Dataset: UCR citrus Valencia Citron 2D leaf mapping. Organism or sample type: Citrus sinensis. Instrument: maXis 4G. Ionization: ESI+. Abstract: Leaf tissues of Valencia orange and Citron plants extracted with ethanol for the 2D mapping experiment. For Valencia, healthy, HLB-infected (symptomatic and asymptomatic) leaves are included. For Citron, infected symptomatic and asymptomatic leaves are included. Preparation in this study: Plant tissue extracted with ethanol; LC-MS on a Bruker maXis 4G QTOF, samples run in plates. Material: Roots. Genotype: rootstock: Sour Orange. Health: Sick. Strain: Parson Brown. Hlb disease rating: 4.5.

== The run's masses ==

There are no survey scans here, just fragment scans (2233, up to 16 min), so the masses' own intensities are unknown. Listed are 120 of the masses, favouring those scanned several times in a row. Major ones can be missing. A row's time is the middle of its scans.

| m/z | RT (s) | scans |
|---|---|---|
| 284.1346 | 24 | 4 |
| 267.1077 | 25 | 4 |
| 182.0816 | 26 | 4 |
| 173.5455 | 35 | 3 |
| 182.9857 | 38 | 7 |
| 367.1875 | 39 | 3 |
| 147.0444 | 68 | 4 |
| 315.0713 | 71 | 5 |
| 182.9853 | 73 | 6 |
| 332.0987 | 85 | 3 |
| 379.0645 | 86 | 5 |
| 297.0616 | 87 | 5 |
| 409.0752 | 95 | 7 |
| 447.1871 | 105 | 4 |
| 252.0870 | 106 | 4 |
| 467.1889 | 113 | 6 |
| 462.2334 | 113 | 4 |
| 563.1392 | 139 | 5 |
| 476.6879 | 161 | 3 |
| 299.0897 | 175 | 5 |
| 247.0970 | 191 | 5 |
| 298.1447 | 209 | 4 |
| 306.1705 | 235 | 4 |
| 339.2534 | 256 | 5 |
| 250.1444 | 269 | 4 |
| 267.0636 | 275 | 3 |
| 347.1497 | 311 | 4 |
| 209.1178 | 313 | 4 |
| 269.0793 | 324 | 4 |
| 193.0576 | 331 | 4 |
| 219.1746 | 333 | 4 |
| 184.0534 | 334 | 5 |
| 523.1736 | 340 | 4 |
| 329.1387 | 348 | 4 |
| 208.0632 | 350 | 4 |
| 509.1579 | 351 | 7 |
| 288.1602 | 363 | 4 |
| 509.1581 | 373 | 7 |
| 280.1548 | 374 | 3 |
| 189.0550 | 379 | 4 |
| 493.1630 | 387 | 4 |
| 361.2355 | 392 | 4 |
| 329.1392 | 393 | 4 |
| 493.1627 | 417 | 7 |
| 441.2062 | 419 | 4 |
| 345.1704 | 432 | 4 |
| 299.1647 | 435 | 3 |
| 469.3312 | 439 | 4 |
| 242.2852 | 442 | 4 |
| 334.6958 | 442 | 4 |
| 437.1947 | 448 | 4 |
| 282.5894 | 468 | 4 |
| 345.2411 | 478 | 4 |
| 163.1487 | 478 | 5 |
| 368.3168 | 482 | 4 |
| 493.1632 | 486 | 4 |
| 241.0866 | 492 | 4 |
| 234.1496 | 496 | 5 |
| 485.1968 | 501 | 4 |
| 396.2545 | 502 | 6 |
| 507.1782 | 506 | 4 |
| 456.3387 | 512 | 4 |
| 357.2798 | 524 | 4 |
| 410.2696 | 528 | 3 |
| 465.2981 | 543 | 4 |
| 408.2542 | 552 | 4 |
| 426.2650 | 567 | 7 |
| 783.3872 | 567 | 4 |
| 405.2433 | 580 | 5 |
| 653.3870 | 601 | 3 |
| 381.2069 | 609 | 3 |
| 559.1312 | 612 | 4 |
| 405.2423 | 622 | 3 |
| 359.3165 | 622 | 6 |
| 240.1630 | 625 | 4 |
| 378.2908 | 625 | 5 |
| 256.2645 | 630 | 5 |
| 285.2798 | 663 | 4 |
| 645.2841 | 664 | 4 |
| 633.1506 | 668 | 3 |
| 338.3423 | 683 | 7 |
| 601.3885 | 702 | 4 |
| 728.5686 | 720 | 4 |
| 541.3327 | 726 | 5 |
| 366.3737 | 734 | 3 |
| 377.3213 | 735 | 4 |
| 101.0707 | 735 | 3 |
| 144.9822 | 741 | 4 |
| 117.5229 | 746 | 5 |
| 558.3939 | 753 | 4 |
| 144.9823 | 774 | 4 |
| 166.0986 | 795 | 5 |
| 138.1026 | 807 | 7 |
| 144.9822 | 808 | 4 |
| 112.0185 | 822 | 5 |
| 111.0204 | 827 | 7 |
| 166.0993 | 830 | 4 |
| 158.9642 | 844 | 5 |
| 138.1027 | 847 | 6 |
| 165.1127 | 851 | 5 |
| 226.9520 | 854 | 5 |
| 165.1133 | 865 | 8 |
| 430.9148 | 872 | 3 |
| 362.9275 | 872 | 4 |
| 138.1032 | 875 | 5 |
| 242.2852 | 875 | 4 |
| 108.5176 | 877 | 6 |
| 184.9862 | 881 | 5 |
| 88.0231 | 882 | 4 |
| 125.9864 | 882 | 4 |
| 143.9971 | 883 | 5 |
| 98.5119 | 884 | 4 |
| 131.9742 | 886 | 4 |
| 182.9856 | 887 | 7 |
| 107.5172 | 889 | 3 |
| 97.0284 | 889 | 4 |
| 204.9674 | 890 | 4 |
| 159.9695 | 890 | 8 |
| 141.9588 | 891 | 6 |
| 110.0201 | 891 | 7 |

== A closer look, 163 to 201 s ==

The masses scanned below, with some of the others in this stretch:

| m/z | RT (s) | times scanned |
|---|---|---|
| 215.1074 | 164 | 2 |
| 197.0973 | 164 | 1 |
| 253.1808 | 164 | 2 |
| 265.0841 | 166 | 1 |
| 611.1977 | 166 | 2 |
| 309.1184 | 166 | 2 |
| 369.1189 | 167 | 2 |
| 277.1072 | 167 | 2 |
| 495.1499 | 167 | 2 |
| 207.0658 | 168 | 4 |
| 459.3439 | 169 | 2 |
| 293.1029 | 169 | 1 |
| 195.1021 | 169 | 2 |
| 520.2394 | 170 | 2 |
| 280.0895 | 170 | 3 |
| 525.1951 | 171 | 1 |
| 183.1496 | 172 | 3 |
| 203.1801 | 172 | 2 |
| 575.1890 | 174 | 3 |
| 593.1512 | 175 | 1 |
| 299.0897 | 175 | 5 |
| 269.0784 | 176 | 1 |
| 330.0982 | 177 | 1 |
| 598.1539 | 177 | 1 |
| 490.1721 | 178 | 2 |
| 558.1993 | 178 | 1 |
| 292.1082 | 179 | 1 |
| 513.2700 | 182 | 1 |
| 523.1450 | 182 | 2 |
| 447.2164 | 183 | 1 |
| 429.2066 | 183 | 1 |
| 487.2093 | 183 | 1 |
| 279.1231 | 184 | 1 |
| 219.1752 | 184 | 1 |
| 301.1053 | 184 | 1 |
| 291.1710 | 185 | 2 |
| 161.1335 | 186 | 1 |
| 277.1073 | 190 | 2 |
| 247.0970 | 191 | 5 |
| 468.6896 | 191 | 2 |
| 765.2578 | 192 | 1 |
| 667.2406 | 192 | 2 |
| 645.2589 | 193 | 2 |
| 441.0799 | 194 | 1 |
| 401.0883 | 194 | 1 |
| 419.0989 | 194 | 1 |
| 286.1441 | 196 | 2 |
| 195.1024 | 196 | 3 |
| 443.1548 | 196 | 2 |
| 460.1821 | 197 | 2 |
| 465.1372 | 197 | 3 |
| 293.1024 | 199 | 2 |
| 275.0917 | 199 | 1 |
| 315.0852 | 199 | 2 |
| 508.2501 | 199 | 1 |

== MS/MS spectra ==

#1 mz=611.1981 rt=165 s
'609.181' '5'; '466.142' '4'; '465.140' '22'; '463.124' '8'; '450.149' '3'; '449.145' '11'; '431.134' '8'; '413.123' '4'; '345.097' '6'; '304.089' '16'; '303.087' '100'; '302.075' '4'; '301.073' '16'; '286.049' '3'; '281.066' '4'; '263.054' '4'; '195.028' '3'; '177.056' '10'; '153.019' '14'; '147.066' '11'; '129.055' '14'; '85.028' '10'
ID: The precursor loses C6H10O4 (an anhydro-deoxyhexose) to 465.140, C6H10O5 (an anhydrohexose) to 449.145. Formula C28H34O15, ion [M+H]+. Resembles Hesperidin (C1(=O)CC(c2ccc(OC)c(O)c2)Oc2cc(OC3OC(COC4OC(C)C(O)C(O)C4O)C(O)C(O)C3O)cc(O)c21) but not peak for peak; possibly an isomer. Alternative with the same formula: 7-[(2-O-alpha-L-Rhamnopyranosyl-beta-D-glucopyranosyl)oxy]-4',5-dihydroxy-3'-methoxyflavanone (COc1cc(C2CC(=O)c3c(O)cc(OC4OC(CO)C(O)C(O)C4OC4OC(C)C(O)C(O)C4O)cc3O2)ccc1O).

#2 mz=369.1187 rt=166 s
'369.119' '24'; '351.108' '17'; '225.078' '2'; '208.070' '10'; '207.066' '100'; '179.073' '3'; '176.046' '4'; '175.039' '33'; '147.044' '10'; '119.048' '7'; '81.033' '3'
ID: Fragment formulas: 351.108 C17H19O8+, 207.066 C11H11O4+, 175.039 C10H7O3+, 147.044 C9H7O2+. Ion formula C17H21O9+; adduct and structure open.

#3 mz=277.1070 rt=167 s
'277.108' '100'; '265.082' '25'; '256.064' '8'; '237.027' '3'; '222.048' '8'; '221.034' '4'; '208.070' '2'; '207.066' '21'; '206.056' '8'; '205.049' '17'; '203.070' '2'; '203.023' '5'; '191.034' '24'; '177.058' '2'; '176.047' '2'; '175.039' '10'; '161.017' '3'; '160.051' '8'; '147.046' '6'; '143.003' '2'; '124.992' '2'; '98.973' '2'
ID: C15H17O5+; most likely C15H16O5 as [M+H]+. No structure assigned. Likely class: Coumarins and derivatives.

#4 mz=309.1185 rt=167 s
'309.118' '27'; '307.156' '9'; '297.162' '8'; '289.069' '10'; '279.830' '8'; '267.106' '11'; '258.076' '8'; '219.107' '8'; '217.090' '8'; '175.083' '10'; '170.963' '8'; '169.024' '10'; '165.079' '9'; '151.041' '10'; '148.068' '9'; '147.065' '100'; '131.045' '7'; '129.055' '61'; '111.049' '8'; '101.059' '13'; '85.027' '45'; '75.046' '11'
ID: Assigned ions: 147.065 C6H11O4+, 129.055 C6H9O3+. Ion formula C12H21O9+; adduct and structure open.

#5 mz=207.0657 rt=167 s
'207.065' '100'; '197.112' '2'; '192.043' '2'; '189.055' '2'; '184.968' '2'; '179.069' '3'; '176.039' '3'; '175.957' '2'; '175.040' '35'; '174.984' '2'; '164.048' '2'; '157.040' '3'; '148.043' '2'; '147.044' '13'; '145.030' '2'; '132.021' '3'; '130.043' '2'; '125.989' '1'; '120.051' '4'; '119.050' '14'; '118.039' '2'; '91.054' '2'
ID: Assigned ions: 189.055 C11H9O3+, 179.069 C10H11O3+, 175.040 C10H7O3+, 147.044 C9H7O2+, 119.050 C8H7O+, 91.054 C7H7+. Ion formula C11H11O4+; adduct and structure open.

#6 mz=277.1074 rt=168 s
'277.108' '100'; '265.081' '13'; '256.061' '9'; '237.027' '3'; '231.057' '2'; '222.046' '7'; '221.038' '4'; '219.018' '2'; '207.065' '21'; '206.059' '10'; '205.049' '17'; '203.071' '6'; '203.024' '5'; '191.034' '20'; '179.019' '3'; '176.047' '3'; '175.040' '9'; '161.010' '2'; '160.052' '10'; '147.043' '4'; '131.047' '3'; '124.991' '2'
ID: Fragments: 207.065 C11H11O4+, 205.049 C11H9O4+, 191.034 C10H7O4+, 175.040 C10H7O3+. C15H17O5+; most likely C15H16O5 as [M+H]+. No structure assigned.

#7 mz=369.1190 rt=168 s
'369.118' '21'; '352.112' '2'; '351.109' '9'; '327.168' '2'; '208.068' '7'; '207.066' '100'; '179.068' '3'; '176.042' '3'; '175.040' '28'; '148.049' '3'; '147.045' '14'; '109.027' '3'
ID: Fragments: 351.109 C17H19O8+, 207.066 C11H11O4+, 175.040 C10H7O3+, 147.045 C9H7O2+. Ion formula C17H21O9+; adduct and structure open. Likely class: Cinnamic acids and derivatives.

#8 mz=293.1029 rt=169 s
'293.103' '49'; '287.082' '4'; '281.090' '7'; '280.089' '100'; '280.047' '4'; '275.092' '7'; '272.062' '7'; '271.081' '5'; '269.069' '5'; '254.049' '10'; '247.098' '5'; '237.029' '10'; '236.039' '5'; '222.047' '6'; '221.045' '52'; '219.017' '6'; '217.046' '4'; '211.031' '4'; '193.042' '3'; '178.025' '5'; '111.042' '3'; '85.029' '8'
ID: Ion formula probably C15H17O6+. This scan alone may not settle the call. Much of the strong signal is not assigned to this ion.

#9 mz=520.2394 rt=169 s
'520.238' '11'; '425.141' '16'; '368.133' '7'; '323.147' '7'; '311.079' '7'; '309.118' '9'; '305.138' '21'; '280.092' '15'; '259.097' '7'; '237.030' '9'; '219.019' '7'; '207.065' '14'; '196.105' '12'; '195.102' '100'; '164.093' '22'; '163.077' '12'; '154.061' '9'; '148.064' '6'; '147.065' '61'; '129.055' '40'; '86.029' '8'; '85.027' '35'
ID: Fragment formulas: 195.102 C11H15O3+, 147.065 C6H11O4+, 129.055 C6H9O3+. Ion formula C23H38NO12+; adduct and structure open.

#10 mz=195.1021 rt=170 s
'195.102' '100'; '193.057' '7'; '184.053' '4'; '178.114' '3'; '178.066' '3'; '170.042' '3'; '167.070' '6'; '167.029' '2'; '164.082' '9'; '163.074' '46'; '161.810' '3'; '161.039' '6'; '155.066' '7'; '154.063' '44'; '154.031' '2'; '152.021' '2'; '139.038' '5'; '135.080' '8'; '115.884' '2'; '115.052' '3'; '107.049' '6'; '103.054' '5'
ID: Assigned ions: 163.074 C10H11O2+, 135.080 C9H11O+. [M+H]+ of C11H14O3. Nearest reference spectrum 4-Allyl-2,6-dimethoxyphenol, C=CCc1cc(OC)c(O)c(OC)c1; the fit is partial, so an isomer is as likely.

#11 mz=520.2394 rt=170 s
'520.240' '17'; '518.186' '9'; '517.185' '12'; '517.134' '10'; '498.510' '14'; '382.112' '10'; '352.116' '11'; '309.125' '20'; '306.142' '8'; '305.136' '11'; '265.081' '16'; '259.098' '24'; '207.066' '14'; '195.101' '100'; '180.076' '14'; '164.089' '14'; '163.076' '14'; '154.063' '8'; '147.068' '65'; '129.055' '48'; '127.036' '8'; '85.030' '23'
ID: Assigned product ions: 259.098 C15H15O4+, 195.101 C11H15O3+, 129.055 C6H9O3+, 85.030 C4H5O2+. Ion formula C23H38NO12+; adduct and structure open.

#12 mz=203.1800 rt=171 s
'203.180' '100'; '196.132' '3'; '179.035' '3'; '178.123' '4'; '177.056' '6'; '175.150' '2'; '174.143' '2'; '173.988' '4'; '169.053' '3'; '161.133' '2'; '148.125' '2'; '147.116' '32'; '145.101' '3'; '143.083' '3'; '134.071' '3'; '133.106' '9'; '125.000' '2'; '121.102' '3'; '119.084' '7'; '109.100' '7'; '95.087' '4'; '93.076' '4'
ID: Assigned ions: 147.116 C11H15+, 119.084 C9H11+, 95.087 C7H11+. Ion formula C15H23+; adduct and structure open.

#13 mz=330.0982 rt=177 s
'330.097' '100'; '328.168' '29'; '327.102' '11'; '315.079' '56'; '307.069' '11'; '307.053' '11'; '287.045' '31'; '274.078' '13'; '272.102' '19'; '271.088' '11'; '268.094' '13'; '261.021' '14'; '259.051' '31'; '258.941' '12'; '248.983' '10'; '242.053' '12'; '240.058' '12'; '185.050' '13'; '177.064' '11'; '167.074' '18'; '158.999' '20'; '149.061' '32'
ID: Ion formula C17H16NO6+; adduct and structure open. This scan alone may not settle the call. Much of the strong signal is not assigned to this ion.

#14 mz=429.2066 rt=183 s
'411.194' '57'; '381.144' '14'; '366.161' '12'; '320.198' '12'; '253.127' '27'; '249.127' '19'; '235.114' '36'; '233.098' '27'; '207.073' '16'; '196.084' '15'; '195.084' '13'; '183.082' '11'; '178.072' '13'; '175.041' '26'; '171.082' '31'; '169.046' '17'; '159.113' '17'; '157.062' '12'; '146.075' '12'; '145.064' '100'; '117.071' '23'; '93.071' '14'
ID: Ion formula probably C28H29O4+. This ion alone may not settle the call.

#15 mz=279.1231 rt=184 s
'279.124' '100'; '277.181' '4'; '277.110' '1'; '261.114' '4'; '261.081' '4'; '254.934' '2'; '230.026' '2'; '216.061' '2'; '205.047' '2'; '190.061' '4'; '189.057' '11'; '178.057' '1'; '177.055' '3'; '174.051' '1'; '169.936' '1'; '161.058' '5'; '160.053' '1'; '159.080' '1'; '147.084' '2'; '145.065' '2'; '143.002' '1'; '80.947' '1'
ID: Precursor loses H2O to 261.114. Peaks explained: 261.114 C15H17O4+, 189.057 C11H9O3+. C15H19O5+; most likely C15H18O5 as [M+H]+. No structure assigned.

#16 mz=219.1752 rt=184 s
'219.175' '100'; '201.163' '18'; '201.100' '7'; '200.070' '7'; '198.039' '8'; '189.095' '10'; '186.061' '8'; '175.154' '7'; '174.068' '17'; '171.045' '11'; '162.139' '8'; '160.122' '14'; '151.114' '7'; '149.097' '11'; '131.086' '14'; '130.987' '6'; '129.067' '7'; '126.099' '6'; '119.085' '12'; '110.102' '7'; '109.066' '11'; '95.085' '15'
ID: Precursor loses C5H8 to 151.114. Assigned ions: 201.163 C15H21+, 131.086 C10H11+, 119.085 C9H11+, 95.085 C7H11+. Ion formula probably C15H23O+.

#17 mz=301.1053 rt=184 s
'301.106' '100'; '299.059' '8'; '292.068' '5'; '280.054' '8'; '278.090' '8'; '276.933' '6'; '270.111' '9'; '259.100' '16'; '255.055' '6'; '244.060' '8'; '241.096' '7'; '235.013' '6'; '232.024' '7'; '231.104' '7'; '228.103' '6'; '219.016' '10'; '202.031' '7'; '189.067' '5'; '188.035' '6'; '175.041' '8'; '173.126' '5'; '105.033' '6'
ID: Appears at about the same time as scan 15, and together they fit one molecule, C15H18O5, as [M+H]+ there and [M+Na]+ here. That would make the ion C15H18NaO5+.

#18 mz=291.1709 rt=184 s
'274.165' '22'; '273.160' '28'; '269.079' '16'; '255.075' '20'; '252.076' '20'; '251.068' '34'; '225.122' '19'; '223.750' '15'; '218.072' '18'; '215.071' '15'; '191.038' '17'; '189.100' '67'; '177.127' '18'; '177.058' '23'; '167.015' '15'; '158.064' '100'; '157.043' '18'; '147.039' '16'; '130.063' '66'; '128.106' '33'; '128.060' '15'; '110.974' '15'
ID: Precursor loses H2O to 273.160. Fragment formulas: 273.160 C16H21N2O2+, 225.122 C11H17N2O3+, 128.106 C7H14NO+. Ion formula probably C16H23N2O3+. Much of the strong signal is not assigned to this ion.

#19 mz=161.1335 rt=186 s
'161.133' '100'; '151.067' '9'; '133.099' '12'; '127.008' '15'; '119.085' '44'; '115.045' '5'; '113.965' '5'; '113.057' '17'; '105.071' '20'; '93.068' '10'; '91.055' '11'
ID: Precursor loses C4H8 to 105.071. Assigned product ions: 119.085 C9H11+, 105.071 C8H9+, 91.055 C7H7+. Ion formula probably C12H17+.

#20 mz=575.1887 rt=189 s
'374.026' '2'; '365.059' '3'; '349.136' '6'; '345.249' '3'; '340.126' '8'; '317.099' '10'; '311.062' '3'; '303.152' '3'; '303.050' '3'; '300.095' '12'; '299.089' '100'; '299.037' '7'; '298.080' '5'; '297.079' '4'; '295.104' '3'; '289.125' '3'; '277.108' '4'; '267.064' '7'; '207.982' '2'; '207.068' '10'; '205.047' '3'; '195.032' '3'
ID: Ion formula probably C30H32NaO10+.

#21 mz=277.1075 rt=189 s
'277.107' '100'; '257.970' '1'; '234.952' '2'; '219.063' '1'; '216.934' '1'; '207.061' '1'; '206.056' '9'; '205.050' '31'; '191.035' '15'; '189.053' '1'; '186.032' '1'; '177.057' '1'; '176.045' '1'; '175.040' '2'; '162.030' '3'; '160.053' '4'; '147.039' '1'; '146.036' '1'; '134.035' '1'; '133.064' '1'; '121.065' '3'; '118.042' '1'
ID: Assigned product ions: 205.050 C11H9O4+, 191.035 C10H7O4+, 175.040 C10H7O3+, 121.065 C8H9O+. C15H17O5+; most likely C15H16O5 as [M+H]+. No structure assigned.

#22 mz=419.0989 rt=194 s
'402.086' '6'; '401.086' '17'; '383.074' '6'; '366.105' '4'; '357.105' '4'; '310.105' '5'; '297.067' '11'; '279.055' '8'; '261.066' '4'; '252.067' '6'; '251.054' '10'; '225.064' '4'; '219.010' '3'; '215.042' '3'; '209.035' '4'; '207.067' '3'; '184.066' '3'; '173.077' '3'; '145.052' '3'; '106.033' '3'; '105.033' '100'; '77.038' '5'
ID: Fragment formulas: 401.086 C20H17O9+, 105.033 C7H5O+. Ion formula C20H19O10+; adduct and structure open. Likely class: Organooxygen compounds.

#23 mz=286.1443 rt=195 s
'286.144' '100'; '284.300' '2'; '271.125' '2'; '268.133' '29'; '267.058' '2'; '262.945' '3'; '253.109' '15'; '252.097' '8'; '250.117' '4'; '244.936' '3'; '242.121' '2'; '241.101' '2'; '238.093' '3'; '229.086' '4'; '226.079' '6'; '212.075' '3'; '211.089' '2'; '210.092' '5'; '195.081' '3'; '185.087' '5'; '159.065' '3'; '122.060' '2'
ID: Fragments: 268.133 C17H18NO2+, 210.092 C14H12NO+. C17H20NO3+; most likely C17H19NO3 as [M+H]+. No structure assigned.

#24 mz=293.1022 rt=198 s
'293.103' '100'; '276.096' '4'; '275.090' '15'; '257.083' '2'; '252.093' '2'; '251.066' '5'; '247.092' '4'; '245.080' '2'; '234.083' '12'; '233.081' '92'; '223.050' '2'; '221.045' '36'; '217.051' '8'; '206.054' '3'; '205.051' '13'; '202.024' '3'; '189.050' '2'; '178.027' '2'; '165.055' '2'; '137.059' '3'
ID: Peaks explained: 233.081 C13H13O4+, 221.045 C11H9O5+. C15H17O6+; most likely C15H16O6 as [M+H]+. No structure assigned. Likely class: Coumarins and derivatives.
Possible structures for C15H16O6 [M+H]+ (probability): Grandmarin, COc1cc2c(c3oc(=O)ccc13)C(O)C(O)C(C)(C)O2, p=32% | something else, p=68%

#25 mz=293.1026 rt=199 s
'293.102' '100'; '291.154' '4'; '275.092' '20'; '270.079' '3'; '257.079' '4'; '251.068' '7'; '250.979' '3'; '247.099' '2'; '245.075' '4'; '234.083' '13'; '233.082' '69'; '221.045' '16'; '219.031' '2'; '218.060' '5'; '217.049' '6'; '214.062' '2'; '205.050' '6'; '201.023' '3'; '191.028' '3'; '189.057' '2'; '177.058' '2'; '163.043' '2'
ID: Fragment formulas: 275.092 C15H15O5+, 233.082 C13H13O4+, 221.045 C11H9O5+, 217.049 C12H9O4+, 205.050 C11H9O4+. C15H17O6+; most likely C15H16O6 as [M+H]+. No structure assigned. Likely class: Coumarins and derivatives.
Possible structures for C15H16O6 [M+H]+ (probability): Grandmarin, COc1cc2c(c3oc(=O)ccc13)C(O)C(O)C(C)(C)O2, p=32% | something else, p=68%

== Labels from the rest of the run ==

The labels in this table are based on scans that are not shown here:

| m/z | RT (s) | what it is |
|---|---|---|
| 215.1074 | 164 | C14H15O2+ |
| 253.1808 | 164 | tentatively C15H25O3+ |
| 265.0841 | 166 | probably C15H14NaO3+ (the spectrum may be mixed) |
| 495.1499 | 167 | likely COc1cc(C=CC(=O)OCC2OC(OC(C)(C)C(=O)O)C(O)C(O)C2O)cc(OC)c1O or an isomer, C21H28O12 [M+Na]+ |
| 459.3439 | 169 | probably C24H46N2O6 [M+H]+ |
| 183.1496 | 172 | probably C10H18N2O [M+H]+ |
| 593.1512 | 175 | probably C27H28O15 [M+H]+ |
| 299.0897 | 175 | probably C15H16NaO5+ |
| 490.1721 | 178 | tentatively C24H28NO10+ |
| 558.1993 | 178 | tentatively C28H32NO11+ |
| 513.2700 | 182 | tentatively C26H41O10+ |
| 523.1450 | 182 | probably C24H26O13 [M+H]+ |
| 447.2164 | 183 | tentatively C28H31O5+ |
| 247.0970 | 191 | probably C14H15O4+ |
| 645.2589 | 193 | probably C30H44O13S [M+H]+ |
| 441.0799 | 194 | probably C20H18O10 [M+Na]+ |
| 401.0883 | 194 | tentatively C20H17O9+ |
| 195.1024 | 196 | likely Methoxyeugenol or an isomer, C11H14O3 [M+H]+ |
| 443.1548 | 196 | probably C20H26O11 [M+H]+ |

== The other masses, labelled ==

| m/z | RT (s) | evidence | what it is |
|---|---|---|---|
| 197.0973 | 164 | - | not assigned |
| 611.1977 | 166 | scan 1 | tentatively Hesperidin or an isomer, C28H34O15 [M+H]+ |
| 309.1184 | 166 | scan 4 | C12H21O9+ |
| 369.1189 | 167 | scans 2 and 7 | C17H21O9+ |
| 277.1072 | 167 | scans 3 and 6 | probably C15H16O5 [M+H]+ |
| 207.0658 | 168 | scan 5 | C11H11O4+ |
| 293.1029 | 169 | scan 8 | tentatively C15H17O6+ (the spectrum may be mixed) |
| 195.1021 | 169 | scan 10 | tentatively 4-Allyl-2,6-dimethoxyphenol or an isomer, C11H14O3 [M+H]+ |
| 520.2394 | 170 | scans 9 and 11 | C23H38NO12+ |
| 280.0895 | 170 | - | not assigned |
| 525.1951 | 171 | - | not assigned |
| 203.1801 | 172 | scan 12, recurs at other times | C15H23+ (perhaps background, or a peak's tail) |
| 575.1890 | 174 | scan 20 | tentatively C30H32NaO10+ |
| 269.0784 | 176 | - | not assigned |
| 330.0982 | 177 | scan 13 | probably C17H16NO6+ (the spectrum may be mixed) |
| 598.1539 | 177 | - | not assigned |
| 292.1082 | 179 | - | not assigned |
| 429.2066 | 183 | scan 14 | tentatively C28H29O4+ |
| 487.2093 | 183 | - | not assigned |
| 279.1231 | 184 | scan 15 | probably C15H18O5 [M+H]+ |
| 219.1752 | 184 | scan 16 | tentatively C15H23O+ |
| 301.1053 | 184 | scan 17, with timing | probably [M+Na]+ of the molecule that gives 279.1231 (C15H18O5) |
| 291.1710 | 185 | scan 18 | tentatively C16H23N2O3+ (the spectrum may be mixed) |
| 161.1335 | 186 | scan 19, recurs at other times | tentatively C12H17+ (perhaps background, or a peak's tail) |
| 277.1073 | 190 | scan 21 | probably C15H16O5 [M+H]+ |
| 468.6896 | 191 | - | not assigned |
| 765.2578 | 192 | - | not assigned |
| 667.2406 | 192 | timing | probably [M+Na]+ of the molecule that gives 645.2589 (C30H44O13S) |
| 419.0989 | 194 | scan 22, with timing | probably [M+H]+ of the molecule that gives 441.0799 (C20H18O10) |
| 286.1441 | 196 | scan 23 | probably C17H19NO3 [M+H]+ |
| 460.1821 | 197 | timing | probably [M+NH4]+ of the molecule that gives 443.1548 (C20H26O11) |
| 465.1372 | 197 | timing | probably [M+Na]+ of the molecule that gives 443.1548 (C20H26O11) |
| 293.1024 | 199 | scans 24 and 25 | probably C15H16O6 [M+H]+ |
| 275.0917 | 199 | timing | probably [M+H-H2O]+ of the molecule that gives 293.1024 (C15H16O6) |
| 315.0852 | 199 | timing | probably [M+Na]+ of the molecule that gives 293.1024 (C15H16O6) |
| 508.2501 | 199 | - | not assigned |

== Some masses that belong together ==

- At 184 s, 2 masses probably come from one molecule, C15H18O5: 279.1231 [M+H]+ and 301.1053 [M+Na]+.
- At 193 s, 2 masses probably come from one molecule, C30H44O13S: 645.2589 [M+H]+ and 667.2406 [M+Na]+.
- At 194 s, 2 masses probably come from one molecule, C20H18O10: 441.0799 [M+Na]+ and 419.0989 [M+H]+.
- At 196 s, 3 masses probably come from one molecule, C20H26O11: 443.1548 [M+H]+, 465.1372 [M+Na]+ and 460.1821 [M+NH4]+.
- At 199 s, 3 masses probably come from one molecule, C15H16O6: 293.1024 [M+H]+, 315.0852 [M+Na]+ and 275.0917 [M+H-H2O]+.